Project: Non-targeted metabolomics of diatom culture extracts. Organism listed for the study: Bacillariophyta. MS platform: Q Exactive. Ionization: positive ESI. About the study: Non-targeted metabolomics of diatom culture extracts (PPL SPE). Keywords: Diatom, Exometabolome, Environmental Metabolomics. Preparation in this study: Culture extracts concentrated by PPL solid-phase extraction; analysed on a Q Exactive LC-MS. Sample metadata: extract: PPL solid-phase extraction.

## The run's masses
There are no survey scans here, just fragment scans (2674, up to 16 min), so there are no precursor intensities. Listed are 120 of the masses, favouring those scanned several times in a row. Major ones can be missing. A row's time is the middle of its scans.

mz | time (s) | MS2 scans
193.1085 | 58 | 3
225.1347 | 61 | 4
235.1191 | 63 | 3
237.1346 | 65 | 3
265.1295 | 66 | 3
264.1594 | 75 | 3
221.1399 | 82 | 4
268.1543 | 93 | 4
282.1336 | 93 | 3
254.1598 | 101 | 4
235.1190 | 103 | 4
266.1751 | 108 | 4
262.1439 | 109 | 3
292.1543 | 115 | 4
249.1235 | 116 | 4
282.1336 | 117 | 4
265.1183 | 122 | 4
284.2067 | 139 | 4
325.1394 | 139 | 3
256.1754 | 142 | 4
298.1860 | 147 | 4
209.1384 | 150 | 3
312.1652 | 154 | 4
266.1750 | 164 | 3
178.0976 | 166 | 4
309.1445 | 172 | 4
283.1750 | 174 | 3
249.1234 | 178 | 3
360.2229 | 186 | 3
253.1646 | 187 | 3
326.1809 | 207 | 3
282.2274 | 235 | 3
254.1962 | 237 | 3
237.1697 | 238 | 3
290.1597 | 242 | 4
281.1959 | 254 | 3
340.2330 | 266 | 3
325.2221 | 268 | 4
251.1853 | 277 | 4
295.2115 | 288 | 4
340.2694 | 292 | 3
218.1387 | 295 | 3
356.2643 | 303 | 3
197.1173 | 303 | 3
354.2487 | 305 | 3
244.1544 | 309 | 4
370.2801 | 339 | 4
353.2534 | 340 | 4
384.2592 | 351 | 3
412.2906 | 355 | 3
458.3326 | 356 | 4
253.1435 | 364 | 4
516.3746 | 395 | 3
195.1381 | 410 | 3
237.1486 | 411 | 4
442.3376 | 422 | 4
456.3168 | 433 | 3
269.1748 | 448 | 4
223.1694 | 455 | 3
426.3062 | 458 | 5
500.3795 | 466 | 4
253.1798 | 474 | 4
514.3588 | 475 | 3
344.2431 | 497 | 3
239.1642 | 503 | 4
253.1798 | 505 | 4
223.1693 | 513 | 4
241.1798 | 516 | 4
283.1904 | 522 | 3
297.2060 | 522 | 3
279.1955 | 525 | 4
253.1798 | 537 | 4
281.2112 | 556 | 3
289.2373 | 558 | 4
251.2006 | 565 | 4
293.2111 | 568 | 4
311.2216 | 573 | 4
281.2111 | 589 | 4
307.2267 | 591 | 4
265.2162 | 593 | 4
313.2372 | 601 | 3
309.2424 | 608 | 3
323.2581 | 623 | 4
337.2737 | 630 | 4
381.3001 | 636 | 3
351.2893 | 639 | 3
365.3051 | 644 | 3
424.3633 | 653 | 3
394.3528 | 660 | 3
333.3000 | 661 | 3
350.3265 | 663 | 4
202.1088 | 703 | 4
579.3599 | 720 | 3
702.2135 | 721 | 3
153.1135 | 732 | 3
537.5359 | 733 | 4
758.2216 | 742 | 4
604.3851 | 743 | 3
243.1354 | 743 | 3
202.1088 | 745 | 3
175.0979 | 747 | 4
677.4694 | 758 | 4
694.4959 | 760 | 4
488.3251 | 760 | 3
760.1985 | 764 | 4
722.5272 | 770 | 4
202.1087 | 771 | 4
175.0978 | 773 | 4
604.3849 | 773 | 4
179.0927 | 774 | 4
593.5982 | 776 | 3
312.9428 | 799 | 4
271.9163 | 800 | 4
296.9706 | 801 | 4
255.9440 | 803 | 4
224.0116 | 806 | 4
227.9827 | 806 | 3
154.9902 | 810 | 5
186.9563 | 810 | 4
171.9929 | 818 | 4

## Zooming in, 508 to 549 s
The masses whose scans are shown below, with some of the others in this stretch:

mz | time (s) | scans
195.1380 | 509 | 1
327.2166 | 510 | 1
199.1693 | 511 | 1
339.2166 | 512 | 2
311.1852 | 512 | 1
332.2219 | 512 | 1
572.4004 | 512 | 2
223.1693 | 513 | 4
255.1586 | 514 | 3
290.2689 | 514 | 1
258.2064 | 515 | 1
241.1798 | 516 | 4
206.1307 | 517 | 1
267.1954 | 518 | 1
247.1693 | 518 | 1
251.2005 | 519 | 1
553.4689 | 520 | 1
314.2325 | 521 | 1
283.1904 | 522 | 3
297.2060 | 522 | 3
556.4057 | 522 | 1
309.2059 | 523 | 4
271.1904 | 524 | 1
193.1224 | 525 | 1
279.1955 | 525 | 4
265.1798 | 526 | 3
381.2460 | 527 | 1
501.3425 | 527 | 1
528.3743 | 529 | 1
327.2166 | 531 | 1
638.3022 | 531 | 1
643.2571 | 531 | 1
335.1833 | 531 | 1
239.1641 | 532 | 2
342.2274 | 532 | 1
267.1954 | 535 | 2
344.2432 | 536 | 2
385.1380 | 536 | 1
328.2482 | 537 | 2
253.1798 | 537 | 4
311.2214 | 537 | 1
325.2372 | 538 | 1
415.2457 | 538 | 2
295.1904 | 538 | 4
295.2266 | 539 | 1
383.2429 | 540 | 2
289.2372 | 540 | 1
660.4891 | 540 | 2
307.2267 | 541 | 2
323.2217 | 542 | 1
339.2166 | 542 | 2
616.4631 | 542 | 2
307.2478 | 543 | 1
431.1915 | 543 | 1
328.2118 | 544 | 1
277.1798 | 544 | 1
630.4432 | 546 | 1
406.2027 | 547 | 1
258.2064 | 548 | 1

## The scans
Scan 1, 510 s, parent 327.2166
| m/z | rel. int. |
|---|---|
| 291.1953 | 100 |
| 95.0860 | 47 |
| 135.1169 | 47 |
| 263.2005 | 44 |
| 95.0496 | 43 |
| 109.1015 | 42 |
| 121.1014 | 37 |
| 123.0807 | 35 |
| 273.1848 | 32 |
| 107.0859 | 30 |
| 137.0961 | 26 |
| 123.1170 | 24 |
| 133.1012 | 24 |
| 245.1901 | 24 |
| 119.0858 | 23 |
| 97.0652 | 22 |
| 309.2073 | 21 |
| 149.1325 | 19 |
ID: Ion C18H31O5+, likely [M+H]+ of C18H30O5; structure open. Confidence 0.78.
Peak formulas, by exact mass: m/z 309.2073 C18H29O4+ loss of H2O; m/z 273.1848 C18H25O2+ loss of 3 H2O; m/z 263.2005 C17H27O2+ loss of CH2O2 + H2O; m/z 245.1901 C17H25O+; m/z 149.1325 C11H17+; m/z 137.0961 C9H13O+; m/z 135.1169 C10H15+; m/z 133.1012 C10H13+; m/z 123.1170 C9H15+; m/z 119.0858 C9H11+; m/z 109.1015 C8H13+; m/z 107.0859 C8H11+; m/z 97.0652 C6H9O+; m/z 95.0860 C7H11+; m/z 95.0496 C6H7O+

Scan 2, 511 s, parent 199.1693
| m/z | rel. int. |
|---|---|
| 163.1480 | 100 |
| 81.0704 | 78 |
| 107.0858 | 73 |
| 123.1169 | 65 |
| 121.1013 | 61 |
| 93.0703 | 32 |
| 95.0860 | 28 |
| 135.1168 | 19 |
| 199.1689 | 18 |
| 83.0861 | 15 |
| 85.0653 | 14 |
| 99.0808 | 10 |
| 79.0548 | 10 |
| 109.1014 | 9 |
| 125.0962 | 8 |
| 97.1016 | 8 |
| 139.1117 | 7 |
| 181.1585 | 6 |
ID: Ion C12H23O2+, likely [M+H]+ of C12H22O2; structure open. Confidence 0.83.
Peak formulas, by exact mass: m/z 199.1689 precursor; m/z 181.1585 C12H21O+ loss of H2O; m/z 163.1480 C12H19+ loss of 2 H2O; m/z 139.1117 C9H15O+ loss of C3H8O; m/z 135.1168 C10H15+; m/z 125.0962 C8H13O+ loss of C4H10O; m/z 123.1169 C9H15+ loss of C3H8O2; m/z 109.1014 C8H13+ loss of C4H10O2; m/z 107.0858 C8H11+; m/z 99.0808 C6H11O+; m/z 97.1016 C7H13+; m/z 95.0860 C7H11+; m/z 93.0703 C7H9+; m/z 85.0653 C5H9O+; m/z 83.0861 C6H11+; m/z 81.0704 C6H9+; m/z 79.0548 C6H7+

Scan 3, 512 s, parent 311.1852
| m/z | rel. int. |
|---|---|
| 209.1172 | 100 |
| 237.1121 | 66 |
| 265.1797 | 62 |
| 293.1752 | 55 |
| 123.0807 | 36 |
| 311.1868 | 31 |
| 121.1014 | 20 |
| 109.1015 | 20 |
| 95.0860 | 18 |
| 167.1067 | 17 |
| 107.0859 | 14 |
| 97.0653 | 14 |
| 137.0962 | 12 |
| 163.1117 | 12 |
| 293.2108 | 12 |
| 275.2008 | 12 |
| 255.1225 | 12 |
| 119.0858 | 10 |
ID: Ion C17H27O5+, likely [M+H]+ of C17H26O5; structure open. Confidence 0.85.
Peak formulas, by exact mass: m/z 311.1868 precursor; m/z 293.1752 C17H25O4+ loss of H2O; m/z 265.1797 C16H25O3+ loss of CH2O2; m/z 237.1121 C13H17O4+ loss of C4H10O; m/z 209.1172 C12H17O3+; m/z 167.1067 C10H15O2+; m/z 163.1117 C11H15O+; m/z 137.0962 C9H13O+; m/z 119.0858 C9H11+; m/z 109.1015 C8H13+; m/z 107.0859 C8H11+; m/z 97.0653 C6H9O+; m/z 95.0860 C7H11+

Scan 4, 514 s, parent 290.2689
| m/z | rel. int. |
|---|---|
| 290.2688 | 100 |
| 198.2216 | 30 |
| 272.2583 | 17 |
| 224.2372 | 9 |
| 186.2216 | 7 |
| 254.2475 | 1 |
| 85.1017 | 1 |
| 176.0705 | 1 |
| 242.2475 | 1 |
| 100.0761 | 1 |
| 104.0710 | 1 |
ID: [M+H]+ of C16H35NO3; a weak lead is 2-(dodecylamino)-2-(hydroxymethyl)propane-1,3-diol, CCCCCCCCCCCCNC(CO)(CO)CO or something close to it. Confidence 0.66. Class: Organonitrogen compounds.
Peak formulas, by exact mass: m/z 290.2688 precursor; m/z 224.2372 C15H30N+; m/z 198.2216 C13H28N+ loss of C3H8O3; m/z 186.2216 C12H28N+

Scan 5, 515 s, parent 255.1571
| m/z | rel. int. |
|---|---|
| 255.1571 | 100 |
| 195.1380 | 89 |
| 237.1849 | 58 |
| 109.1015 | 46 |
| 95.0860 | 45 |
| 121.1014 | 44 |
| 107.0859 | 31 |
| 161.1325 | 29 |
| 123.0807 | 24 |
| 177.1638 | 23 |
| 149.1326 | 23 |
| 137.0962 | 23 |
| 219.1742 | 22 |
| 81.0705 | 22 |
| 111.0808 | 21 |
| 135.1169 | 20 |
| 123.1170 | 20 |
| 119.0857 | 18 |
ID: Tentative composition C12H24NaO4+. A better scan would help confirm this. Confidence 0.76.
Peak formulas, by exact mass: m/z 255.1571 precursor; m/z 195.1380 C12H19O2+; m/z 161.1325 C12H17+; m/z 149.1326 C11H17+; m/z 137.0962 C9H13O+; m/z 135.1169 C10H15+; m/z 123.1170 C9H15+; m/z 119.0857 C9H11+; m/z 111.0808 C7H11O+; m/z 109.1015 C8H13+; m/z 107.0859 C8H11+; m/z 95.0860 C7H11+; m/z 81.0705 C6H9+

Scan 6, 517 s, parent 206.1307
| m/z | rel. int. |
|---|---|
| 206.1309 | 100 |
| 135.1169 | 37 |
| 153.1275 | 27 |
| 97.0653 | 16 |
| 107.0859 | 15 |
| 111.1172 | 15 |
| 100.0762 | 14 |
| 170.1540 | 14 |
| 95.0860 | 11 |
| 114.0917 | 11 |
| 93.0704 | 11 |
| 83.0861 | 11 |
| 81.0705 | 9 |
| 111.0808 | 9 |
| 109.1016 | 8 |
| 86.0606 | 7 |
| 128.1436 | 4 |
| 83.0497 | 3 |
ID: Tentative composition C10H21ClNO+. Confidence 0.80.
Peak formulas, by exact mass: m/z 206.1309 precursor; m/z 170.1540 C10H20NO+ loss of HCl; m/z 128.1436 C8H18N+ loss of C2H3ClO; m/z 114.0917 C6H12NO+ loss of C4H9Cl; m/z 111.1172 C8H15+ loss of C2H6ClNO; m/z 111.0808 C7H11O+; m/z 109.1016 C8H13+; m/z 107.0859 C8H11+; m/z 100.0762 C5H10NO+; m/z 97.0653 C6H9O+; m/z 95.0860 C7H11+; m/z 93.0704 C7H9+; m/z 86.0606 C4H8NO+; m/z 83.0861 C6H11+; m/z 83.0497 C5H7O+; m/z 81.0705 C6H9+

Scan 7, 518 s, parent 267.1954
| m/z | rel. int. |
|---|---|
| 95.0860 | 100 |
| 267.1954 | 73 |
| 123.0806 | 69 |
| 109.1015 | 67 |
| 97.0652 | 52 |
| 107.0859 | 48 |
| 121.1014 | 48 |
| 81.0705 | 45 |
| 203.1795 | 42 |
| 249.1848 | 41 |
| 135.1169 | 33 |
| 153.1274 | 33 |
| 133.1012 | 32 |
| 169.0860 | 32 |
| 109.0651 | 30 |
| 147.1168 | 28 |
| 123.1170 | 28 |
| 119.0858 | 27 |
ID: Tentative composition C16H27O3+. This spectrum alone may not be enough to confirm it. Confidence 0.73.
Peak formulas, by exact mass: m/z 267.1954 precursor; m/z 249.1848 C16H25O2+ loss of H2O; m/z 203.1795 C15H23+ loss of CH2O2 + H2O; m/z 169.0860 C9H13O3+ loss of C7H14; m/z 153.1274 C10H17O+; m/z 147.1168 C11H15+; m/z 135.1169 C10H15+; m/z 133.1012 C10H13+; m/z 123.1170 C9H15+; m/z 119.0858 C9H11+; m/z 109.1015 C8H13+; m/z 109.0651 C7H9O+; m/z 107.0859 C8H11+; m/z 97.0652 C6H9O+; m/z 95.0860 C7H11+; m/z 81.0705 C6H9+

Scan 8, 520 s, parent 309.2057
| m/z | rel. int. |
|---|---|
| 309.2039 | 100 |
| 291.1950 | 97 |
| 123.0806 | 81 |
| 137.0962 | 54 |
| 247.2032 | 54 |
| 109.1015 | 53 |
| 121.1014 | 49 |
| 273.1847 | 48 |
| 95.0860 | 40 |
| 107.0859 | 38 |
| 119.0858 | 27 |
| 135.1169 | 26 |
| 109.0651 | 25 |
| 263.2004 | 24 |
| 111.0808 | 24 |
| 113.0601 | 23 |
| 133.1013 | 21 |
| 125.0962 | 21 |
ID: Losses from the precursor: H2O to 291.1950, 2 H2O to 273.1847, CH2O2 to 263.2004. Small ions: 137.0962 C9H13O+, 135.1169 C10H15+, 133.1013 C10H13+, 125.0962 C8H13O+, 119.0858 C9H11+, 113.0601 C6H9O2+, 111.0808 C7H11O+, 109.1015 C8H13+, 109.0651 C7H9O+, 107.0859 C8H11+, 95.0860 C7H11+.

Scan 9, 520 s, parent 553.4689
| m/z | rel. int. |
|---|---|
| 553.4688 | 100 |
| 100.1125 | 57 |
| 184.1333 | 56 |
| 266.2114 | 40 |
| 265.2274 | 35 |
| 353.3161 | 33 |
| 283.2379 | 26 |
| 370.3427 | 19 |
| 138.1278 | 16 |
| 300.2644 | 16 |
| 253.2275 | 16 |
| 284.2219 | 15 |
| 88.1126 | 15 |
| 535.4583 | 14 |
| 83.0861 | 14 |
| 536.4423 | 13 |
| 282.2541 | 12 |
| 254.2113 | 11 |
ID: Ion C31H61N4O4+, likely [M+H]+ of C31H60N4O4; structure open. Confidence 0.74.
Peak formulas, by exact mass: m/z 553.4688 precursor; m/z 536.4423 C31H58N3O4+ loss of NH3; m/z 535.4583 C31H59N4O3+ loss of H2O; m/z 283.2379 C16H31N2O2+; m/z 282.2541 C16H32N3O+; m/z 265.2274 C16H29N2O+; m/z 253.2275 C15H29N2O+; m/z 184.1333 C10H18NO2+; m/z 138.1278 C9H16N+; m/z 100.1125 C6H14N+; m/z 88.1126 C5H14N+; m/z 83.0861 C6H11+

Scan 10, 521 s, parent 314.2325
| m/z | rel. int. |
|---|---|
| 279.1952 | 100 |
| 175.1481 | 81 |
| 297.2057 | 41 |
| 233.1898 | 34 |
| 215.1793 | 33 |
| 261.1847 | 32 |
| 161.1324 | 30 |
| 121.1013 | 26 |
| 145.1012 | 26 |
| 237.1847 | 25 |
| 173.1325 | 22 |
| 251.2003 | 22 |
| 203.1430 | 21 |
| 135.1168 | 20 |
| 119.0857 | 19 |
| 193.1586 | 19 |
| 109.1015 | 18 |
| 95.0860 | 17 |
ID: Ion C17H32NO4+, likely [M+NH4]+ of C17H28O4; structure open. Confidence 0.95.
Peak formulas, by exact mass: m/z 237.1847 C15H25O2+ loss of C2H7NO2; m/z 233.1898 C16H25O+; m/z 215.1793 C16H23+; m/z 203.1430 C14H19O+; m/z 193.1586 C13H21O+; m/z 161.1324 C12H17+; m/z 145.1012 C11H13+; m/z 135.1168 C10H15+; m/z 119.0857 C9H11+; m/z 109.1015 C8H13+; m/z 95.0860 C7H11+

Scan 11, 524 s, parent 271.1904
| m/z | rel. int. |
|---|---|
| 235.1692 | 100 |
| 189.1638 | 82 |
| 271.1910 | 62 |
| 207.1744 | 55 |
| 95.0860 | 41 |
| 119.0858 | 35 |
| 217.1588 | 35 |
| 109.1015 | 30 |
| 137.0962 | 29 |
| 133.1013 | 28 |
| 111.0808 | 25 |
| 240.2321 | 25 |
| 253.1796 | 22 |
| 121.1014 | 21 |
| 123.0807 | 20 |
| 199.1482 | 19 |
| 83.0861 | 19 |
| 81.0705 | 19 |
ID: Ion C15H27O4+, likely [M+H]+ of C15H26O4; structure open. Confidence 0.84. Class: Fatty Acyls.
Peak formulas, by exact mass: m/z 271.1910 precursor; m/z 235.1692 C15H23O2+ loss of 2 H2O; m/z 217.1588 C15H21O+ loss of 3 H2O; m/z 207.1744 C14H23O+ loss of CH2O2 + H2O; m/z 199.1482 C15H19+; m/z 189.1638 C14H21+; m/z 137.0962 C9H13O+; m/z 133.1013 C10H13+; m/z 119.0858 C9H11+; m/z 111.0808 C7H11O+; m/z 109.1015 C8H13+; m/z 95.0860 C7H11+; m/z 83.0861 C6H11+; m/z 81.0705 C6H9+

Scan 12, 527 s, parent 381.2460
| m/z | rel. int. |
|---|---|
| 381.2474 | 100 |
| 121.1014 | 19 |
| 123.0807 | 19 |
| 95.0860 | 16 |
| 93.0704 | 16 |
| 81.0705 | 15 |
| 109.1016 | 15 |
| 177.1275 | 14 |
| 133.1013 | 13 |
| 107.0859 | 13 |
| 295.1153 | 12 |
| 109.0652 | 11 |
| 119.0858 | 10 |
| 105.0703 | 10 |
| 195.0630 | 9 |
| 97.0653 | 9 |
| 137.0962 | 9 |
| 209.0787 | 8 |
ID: Candidate ion formulas, none certain: C22H37O3S+, score 0.31. Small ions: 137.0962 C9H13O+, 133.1013 C10H13+, 119.0858 C9H11+, 109.1016 C8H13+, 109.0652 C7H9O+, 107.0859 C8H11+, 105.0703 C8H9+, 97.0653 C6H9O+, 95.0860 C7H11+, 93.0704 C7H9+, 81.0705 C6H9+.

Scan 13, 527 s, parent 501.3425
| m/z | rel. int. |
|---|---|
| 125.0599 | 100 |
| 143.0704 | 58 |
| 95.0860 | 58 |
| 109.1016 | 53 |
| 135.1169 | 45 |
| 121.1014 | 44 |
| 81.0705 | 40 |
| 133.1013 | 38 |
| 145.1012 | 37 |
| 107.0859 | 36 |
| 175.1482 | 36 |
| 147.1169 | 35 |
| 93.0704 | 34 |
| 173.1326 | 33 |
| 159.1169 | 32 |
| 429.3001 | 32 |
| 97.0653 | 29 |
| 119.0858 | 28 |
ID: Ion C27H49O8+, likely [M+H]+ of C27H48O8; structure open. Confidence 0.83.
Peak formulas, by exact mass: m/z 429.3001 C27H41O4+; m/z 175.1482 C13H19+; m/z 173.1326 C13H17+; m/z 159.1169 C12H15+; m/z 147.1169 C11H15+; m/z 145.1012 C11H13+; m/z 143.0704 C7H11O3+; m/z 135.1169 C10H15+; m/z 133.1013 C10H13+; m/z 125.0599 C7H9O2+; m/z 119.0858 C9H11+; m/z 109.1016 C8H13+; m/z 107.0859 C8H11+; m/z 97.0653 C6H9O+; m/z 95.0860 C7H11+; m/z 93.0704 C7H9+; m/z 81.0705 C6H9+

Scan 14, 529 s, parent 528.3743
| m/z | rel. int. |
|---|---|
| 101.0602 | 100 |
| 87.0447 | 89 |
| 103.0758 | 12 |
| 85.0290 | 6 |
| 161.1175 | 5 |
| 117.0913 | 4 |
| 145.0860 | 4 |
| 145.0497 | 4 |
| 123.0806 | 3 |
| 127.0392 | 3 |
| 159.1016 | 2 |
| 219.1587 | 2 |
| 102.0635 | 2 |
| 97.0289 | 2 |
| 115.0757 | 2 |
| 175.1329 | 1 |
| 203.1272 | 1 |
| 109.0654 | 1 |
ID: Tentative composition C25H54NO10+. This spectrum alone may not be enough to confirm it. Confidence 0.55.
Peak formulas, by exact mass: m/z 161.1175 C8H17O3+; m/z 103.0758 C5H11O2+; m/z 101.0602 C5H9O2+; m/z 87.0447 C4H7O2+; m/z 85.0290 C4H5O2+

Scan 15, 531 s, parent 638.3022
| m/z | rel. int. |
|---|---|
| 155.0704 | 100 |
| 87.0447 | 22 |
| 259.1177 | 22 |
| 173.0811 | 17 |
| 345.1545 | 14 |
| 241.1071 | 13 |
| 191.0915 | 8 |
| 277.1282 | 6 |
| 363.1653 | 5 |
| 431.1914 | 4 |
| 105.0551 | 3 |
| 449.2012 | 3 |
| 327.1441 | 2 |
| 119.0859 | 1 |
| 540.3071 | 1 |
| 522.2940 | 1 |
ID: Likely CC(O)CC(=O)OC(C)CC(=O)OC(C)CC(=O)OC(C)CC(=O)OC(C)CC(=O)OC(C)CC(=O)OC(C)CC(=O)O (C28H44O15, [M+NH4]+). Confidence 0.75. Class: Carboxylic acids and derivatives.
Candidates for C28H44O15 [M+NH4]+, with the chance of each: CC(O)CC(=O)OC(C)CC(=O)OC(C)CC(=O)OC(C)CC(=O)OC(C)CC(=O)OC(C)CC(=O)OC(C)CC(=O)O, p=75%; other, p=25%
Peak formulas, by exact mass: m/z 363.1653 C16H27O9+; m/z 345.1545 C16H25O8+; m/z 277.1282 C12H21O7+; m/z 259.1177 C12H19O6+; m/z 241.1071 C12H17O5+; m/z 191.0915 C8H15O5+; m/z 173.0811 C8H13O4+; m/z 155.0704 C8H11O3+; m/z 87.0447 C4H7O2+

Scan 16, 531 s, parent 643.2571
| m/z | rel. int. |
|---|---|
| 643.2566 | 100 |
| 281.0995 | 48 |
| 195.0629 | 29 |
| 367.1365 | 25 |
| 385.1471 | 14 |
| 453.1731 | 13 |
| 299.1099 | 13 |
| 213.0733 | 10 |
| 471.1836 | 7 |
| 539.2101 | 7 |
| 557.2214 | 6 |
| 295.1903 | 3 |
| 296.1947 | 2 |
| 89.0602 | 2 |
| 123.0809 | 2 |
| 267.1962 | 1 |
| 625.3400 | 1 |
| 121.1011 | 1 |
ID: Appears at about the same time as scan 15, and together they fit one molecule, C28H44O15, as [M+NH4]+ there and [M+Na]+ here. Tentatively CC(O)CC(=O)OC(C)CC(=O)OC(C)CC(=O)OC(C)CC(=O)OC(C)CC(=O)OC(C)CC(=O)OC(C)CC(=O)O (C28H44O15, [M+Na]+). Confidence 0.53. Class: Carboxylic acids and derivatives.
Candidates for C28H44O15 [M+Na]+, with the chance of each: CC(O)CC(=O)OC(C)CC(=O)OC(C)CC(=O)OC(C)CC(=O)OC(C)CC(=O)OC(C)CC(=O)OC(C)CC(=O)O, p=53%; other, p=47%
Peak formulas, by exact mass: m/z 643.2566 precursor; m/z 557.2214 C24H38NaO13+ loss of C4H6O2; m/z 539.2101 C24H36NaO12+; m/z 453.1731 C20H30NaO10+; m/z 385.1471 C16H26NaO9+; m/z 367.1365 C16H24NaO8+; m/z 281.0995 C12H18NaO6+; m/z 213.0733 C8H14NaO5+; m/z 195.0629 C8H12NaO4+; m/z 89.0602 C4H9O2+

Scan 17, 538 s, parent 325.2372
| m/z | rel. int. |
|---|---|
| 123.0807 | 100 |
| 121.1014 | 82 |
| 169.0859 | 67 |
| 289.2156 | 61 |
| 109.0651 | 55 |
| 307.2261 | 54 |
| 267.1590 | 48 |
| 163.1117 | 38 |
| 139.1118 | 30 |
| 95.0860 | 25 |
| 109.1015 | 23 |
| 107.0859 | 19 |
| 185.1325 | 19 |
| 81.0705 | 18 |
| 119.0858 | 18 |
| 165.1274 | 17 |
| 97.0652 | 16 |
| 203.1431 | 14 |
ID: Ion C19H33O4+, likely [M+H]+ of C19H32O4; structure open. Confidence 0.82.
Peak formulas, by exact mass: m/z 267.1590 C15H23O4+ loss of C4H10; m/z 169.0859 C9H13O3+; m/z 165.1274 C11H17O+; m/z 163.1117 C11H15O+; m/z 139.1118 C9H15O+; m/z 119.0858 C9H11+; m/z 109.1015 C8H13+; m/z 109.0651 C7H9O+; m/z 107.0859 C8H11+; m/z 97.0652 C6H9O+; m/z 95.0860 C7H11+; m/z 81.0705 C6H9+

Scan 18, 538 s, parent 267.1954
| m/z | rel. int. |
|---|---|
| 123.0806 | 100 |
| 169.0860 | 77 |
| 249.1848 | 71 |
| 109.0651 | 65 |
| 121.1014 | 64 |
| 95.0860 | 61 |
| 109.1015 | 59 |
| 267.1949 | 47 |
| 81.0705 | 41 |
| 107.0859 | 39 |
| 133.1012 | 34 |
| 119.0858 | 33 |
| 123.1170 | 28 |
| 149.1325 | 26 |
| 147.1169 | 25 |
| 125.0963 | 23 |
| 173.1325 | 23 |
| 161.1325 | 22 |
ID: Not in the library, but it fragments like b-Caryophyllene oxide (C=C1CCC2OC2(C)CCC2C1CC2(C)C) offset by +46.0055 = +CH2O2. That gives C16H26O3 ([M+H]+). The link is tentative.
Peak formulas, by exact mass: m/z 267.1949 precursor; m/z 249.1848 C16H25O2+ loss of H2O; m/z 169.0860 C9H13O3+ loss of C7H14; m/z 161.1325 C12H17+; m/z 149.1325 C11H17+; m/z 147.1169 C11H15+; m/z 133.1012 C10H13+; m/z 125.0963 C8H13O+; m/z 123.1170 C9H15+; m/z 119.0858 C9H11+; m/z 109.1015 C8H13+; m/z 109.0651 C7H9O+; m/z 107.0859 C8H11+; m/z 95.0860 C7H11+; m/z 81.0705 C6H9+

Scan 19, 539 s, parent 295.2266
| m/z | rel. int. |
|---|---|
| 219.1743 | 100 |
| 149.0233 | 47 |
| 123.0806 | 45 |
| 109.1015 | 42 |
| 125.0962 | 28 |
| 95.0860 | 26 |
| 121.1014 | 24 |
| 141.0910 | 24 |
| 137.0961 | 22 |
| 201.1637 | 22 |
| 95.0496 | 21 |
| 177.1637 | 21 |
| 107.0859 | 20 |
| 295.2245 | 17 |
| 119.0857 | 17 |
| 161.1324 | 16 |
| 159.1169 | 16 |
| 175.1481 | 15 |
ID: Ion formula C18H31O3+; adduct and structure open. Confidence 1.00.
Peak formulas, by exact mass: m/z 295.2245 precursor; m/z 219.1743 C15H23O+ loss of C3H8O2; m/z 201.1637 C15H21+; m/z 177.1637 C13H21+; m/z 175.1481 C13H19+; m/z 161.1324 C12H17+; m/z 159.1169 C12H15+; m/z 141.0910 C8H13O2+; m/z 137.0961 C9H13O+; m/z 125.0962 C8H13O+; m/z 119.0857 C9H11+; m/z 109.1015 C8H13+; m/z 107.0859 C8H11+; m/z 95.0860 C7H11+; m/z 95.0496 C6H7O+

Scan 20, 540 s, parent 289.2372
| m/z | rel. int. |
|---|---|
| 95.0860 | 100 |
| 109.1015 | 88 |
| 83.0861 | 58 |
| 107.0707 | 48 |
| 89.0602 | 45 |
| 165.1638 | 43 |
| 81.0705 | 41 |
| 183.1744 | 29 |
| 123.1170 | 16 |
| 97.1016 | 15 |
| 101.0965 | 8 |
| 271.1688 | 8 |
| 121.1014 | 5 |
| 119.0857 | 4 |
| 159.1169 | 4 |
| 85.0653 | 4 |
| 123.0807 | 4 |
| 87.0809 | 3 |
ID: Ion formula C16H33O4+; adduct and structure open. Confidence 0.99.
Peak formulas, by exact mass: m/z 183.1744 C12H23O+; m/z 123.1170 C9H15+; m/z 119.0857 C9H11+; m/z 109.1015 C8H13+; m/z 107.0707 C4H11O3+; m/z 101.0965 C6H13O+; m/z 97.1016 C7H13+; m/z 95.0860 C7H11+; m/z 83.0861 C6H11+; m/z 81.0705 C6H9+

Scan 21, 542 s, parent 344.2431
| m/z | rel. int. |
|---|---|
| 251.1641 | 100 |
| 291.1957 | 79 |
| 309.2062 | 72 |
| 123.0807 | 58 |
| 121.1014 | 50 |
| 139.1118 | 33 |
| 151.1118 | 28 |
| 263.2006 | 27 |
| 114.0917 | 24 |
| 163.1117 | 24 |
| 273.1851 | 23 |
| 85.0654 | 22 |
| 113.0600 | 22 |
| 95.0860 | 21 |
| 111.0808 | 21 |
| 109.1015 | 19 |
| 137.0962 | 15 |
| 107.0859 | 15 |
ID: Ion formula C18H34NO5+; adduct and structure open. Confidence 1.00.
Peak formulas, by exact mass: m/z 309.2062 C18H29O4+ loss of H2O + NH3; m/z 291.1957 C18H27O3+ loss of 2 H2O + NH3; m/z 273.1851 C18H25O2+; m/z 263.2006 C17H27O2+; m/z 251.1641 C15H23O3+; m/z 163.1117 C11H15O+; m/z 151.1118 C10H15O+; m/z 139.1118 C9H15O+; m/z 137.0962 C9H13O+; m/z 113.0600 C6H9O2+; m/z 111.0808 C7H11O+; m/z 109.1015 C8H13+; m/z 107.0859 C8H11+; m/z 95.0860 C7H11+; m/z 85.0654 C5H9O+

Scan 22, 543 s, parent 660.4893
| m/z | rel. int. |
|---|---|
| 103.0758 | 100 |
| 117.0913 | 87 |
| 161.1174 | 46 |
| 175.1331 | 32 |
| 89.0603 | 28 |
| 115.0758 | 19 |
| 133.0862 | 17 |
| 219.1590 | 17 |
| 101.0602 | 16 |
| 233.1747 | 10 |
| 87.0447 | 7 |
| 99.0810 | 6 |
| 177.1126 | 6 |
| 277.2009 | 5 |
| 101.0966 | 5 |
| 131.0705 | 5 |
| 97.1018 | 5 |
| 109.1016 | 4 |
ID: Ion C32H70NO12+, likely [M+NH4]+ of C32H66O12; structure open. Confidence 0.97.
Candidates for C32H66O12 [M+NH4]+, with the chance of each: CC(O)COC(C)COC(C)COC(C)COC(C)COC(C)COC(C)COC(C)COC(C)COC(C)COCCO (in silico), p=8%; CC(CO)OCC(C)OCC(C)OCC(C)OCC(C)OCC(C)OCC(C)OCC(C)OCC(C)OCC(C)OCCO (in silico), p=6%; CCOCC(O)COC(C)COC(C)COC(C)COC(C)COC(C)COC(C)COC(C)COC(C)COC(C)CO, p=4%; other, p=82%
Peak formulas, by exact mass: m/z 277.2009 C14H29O5+; m/z 233.1747 C12H25O4+; m/z 219.1590 C11H23O4+; m/z 177.1126 C8H17O4+; m/z 175.1331 C9H19O3+; m/z 161.1174 C8H17O3+; m/z 133.0862 C6H13O3+; m/z 131.0705 C6H11O3+; m/z 117.0913 C6H13O2+; m/z 115.0758 C6H11O2+; m/z 109.1016 C8H13+; m/z 103.0758 C5H11O2+; m/z 101.0966 C6H13O+; m/z 101.0602 C5H9O2+; m/z 99.0810 C6H11O+; m/z 97.1018 C7H13+; m/z 89.0603 C4H9O2+; m/z 87.0447 C4H7O2+

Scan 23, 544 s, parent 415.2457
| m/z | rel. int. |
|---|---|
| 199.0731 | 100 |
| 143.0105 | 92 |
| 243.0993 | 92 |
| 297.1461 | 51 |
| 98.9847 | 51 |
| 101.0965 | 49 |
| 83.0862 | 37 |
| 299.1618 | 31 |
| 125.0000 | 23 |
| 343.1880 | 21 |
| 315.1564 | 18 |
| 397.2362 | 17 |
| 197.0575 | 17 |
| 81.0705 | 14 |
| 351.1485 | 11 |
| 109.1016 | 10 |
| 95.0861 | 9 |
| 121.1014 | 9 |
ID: C18H39O8P, [M+H]+: CCCCOCCOP(=O)(OCCOCCCC)OCCOCCC(C)O or an isomer (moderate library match).
Peak formulas, by exact mass: m/z 397.2362 C18H38O7P+ loss of H2O; m/z 343.1880 C14H32O7P+ loss of C4H8O; m/z 299.1618 C12H28O6P+; m/z 297.1461 C12H26O6P+; m/z 243.0993 C8H20O6P+; m/z 199.0731 C6H16O5P+; m/z 197.0575 C6H14O5P+; m/z 143.0105 C2H8O5P+; m/z 125.0000 C2H6O4P+; m/z 101.0965 C6H13O+; m/z 98.9847 H4O4P+; m/z 83.0862 C6H11+; m/z 81.0705 C6H9+

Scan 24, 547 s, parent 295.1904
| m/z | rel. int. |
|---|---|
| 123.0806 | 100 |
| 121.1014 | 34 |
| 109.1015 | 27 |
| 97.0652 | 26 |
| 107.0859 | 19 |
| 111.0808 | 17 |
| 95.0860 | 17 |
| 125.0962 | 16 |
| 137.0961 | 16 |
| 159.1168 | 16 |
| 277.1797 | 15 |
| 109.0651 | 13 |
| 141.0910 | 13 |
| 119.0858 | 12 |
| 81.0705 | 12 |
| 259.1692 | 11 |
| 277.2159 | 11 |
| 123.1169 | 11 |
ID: Ion formula C17H27O4+; adduct and structure open. Confidence 0.99.
Peak formulas, by exact mass: m/z 259.1692 C17H23O2+ loss of 2 H2O; m/z 159.1168 C12H15+; m/z 141.0910 C8H13O2+; m/z 137.0961 C9H13O+; m/z 125.0962 C8H13O+; m/z 123.1169 C9H15+; m/z 119.0858 C9H11+; m/z 111.0808 C7H11O+; m/z 109.1015 C8H13+; m/z 109.0651 C7H9O+; m/z 107.0859 C8H11+; m/z 97.0652 C6H9O+; m/z 95.0860 C7H11+; m/z 81.0705 C6H9+

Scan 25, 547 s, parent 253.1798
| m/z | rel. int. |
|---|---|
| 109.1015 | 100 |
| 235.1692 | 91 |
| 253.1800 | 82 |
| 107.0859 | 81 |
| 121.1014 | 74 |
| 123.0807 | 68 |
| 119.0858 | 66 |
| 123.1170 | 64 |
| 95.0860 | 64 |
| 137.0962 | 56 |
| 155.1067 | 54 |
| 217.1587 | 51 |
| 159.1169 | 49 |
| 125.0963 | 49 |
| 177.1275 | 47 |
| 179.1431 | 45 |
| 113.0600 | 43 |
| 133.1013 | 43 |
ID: Ion formula C15H25O3+; adduct and structure open. Confidence 1.00.
Peak formulas, by exact mass: m/z 253.1800 precursor; m/z 235.1692 C15H23O2+ loss of H2O; m/z 217.1587 C15H21O+ loss of 2 H2O; m/z 179.1431 C12H19O+ loss of C3H6O2; m/z 177.1275 C12H17O+ loss of C3H8O2; m/z 159.1169 C12H15+; m/z 155.1067 C9H15O2+ loss of C6H10O; m/z 137.0962 C9H13O+; m/z 133.1013 C10H13+; m/z 125.0963 C8H13O+; m/z 123.1170 C9H15+; m/z 119.0858 C9H11+; m/z 113.0600 C6H9O2+; m/z 109.1015 C8H13+; m/z 107.0859 C8H11+; m/z 95.0860 C7H11+

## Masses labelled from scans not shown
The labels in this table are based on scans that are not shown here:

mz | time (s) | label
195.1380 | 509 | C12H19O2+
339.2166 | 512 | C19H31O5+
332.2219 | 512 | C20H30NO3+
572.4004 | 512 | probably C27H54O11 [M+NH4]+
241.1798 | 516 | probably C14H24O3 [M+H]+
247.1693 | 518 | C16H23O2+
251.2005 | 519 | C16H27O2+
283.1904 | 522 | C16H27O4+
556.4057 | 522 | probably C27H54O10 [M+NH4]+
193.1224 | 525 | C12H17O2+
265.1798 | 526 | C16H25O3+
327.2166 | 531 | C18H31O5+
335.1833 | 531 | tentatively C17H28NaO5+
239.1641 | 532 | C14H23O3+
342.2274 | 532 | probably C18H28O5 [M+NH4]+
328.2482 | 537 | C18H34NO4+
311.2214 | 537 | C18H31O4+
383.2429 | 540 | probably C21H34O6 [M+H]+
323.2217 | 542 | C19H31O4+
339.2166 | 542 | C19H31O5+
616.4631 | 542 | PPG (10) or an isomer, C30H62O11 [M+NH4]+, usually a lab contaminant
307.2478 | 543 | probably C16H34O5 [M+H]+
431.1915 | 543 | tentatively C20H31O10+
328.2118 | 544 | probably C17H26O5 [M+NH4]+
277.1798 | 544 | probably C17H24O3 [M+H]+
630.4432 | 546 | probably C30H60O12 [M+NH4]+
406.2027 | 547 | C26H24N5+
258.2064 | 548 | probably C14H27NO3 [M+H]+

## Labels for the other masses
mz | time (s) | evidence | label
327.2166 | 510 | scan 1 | probably C18H30O5 [M+H]+
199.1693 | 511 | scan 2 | probably C12H22O2 [M+H]+
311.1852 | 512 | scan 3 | probably C17H26O5 [M+H]+
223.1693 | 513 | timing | probably [M+H-H2O]+ of the molecule that gives 241.1798 (C14H24O3)
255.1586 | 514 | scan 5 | tentatively C12H24NaO4+
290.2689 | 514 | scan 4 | tentatively 2-(dodecylamino)-2-(hydroxymethyl)propane-1,3-diol or an isomer, C16H35NO3 [M+H]+, usually a lab contaminant
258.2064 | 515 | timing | probably [M+NH4]+ of the molecule that gives 241.1798 (C14H24O3)
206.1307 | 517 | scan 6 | tentatively C10H21ClNO+
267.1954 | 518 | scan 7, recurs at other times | tentatively C16H27O3+ (perhaps background, or a peak's tail)
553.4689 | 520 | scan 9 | probably C31H60N4O4 [M+H]+
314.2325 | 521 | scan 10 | probably C17H28O4 [M+NH4]+
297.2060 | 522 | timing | probably [M+H]+ of the molecule that gives 314.2325 (C17H28O4)
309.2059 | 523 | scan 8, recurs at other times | unknown (perhaps background, or a peak's tail)
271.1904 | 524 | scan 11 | probably C15H26O4 [M+H]+
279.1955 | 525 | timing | probably [M+H-H2O]+ of the molecule that gives 314.2325 (C17H28O4)
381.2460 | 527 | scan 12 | unknown
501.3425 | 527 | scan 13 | probably C27H48O8 [M+H]+
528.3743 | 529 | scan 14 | tentatively C25H54NO10+
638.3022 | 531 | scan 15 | likely CC(O)CC(=O)OC(C)CC(=O)OC(C)CC(=O)OC(C)CC(=O)OC(C)CC(=O)OC(C)CC(=O)OC(C)CC(=O)O, C28H44O15 [M+NH4]+, usually a lab contaminant
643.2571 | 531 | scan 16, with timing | probably [M+Na]+ of the molecule that gives 638.3022 (C28H44O15), usually a lab contaminant
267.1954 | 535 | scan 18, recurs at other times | probably C16H26O3 [M+H]+ (perhaps background, or a peak's tail)
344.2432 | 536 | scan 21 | C18H34NO5+
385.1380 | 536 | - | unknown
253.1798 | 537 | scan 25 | C15H25O3+
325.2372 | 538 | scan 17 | probably C19H32O4 [M+H]+
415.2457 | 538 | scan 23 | tentatively CCCCOCCOP(=O)(OCCOCCCC)OCCOCCC(C)O or an isomer, C18H39O8P [M+H]+, usually a lab contaminant
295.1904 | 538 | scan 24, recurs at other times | C17H27O4+ (perhaps background, or a peak's tail)
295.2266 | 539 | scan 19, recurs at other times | C18H31O3+ (perhaps background, or a peak's tail)
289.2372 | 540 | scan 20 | C16H33O4+
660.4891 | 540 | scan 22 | probably C32H66O12 [M+NH4]+
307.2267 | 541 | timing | probably [M+H-H2O]+ of the molecule that gives 325.2372 (C19H32O4)

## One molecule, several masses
- At 516 s, 3 masses probably come from one molecule, C14H24O3: 241.1798 [M+H]+, 258.2064 [M+NH4]+ and 223.1693 [M+H-H2O]+.
- At 521 s, 3 masses probably come from one molecule, C17H28O4: 314.2325 [M+NH4]+, 297.2060 [M+H]+ and 279.1955 [M+H-H2O]+.
- At 531 s, 2 masses probably come from one molecule, likely CC(O)CC(=O)OC(C)CC(=O)OC(C)CC(=O)OC(C)CC(=O)OC(C)CC(=O)OC(C)CC(=O)OC(C)CC(=O)O (C28H44O15), usually a lab contaminant: 638.3022 [M+NH4]+ and 643.2571 [M+Na]+.
- At 538 s, 2 masses probably come from one molecule, C19H32O4: 325.2372 [M+H]+ and 307.2267 [M+H-H2O]+.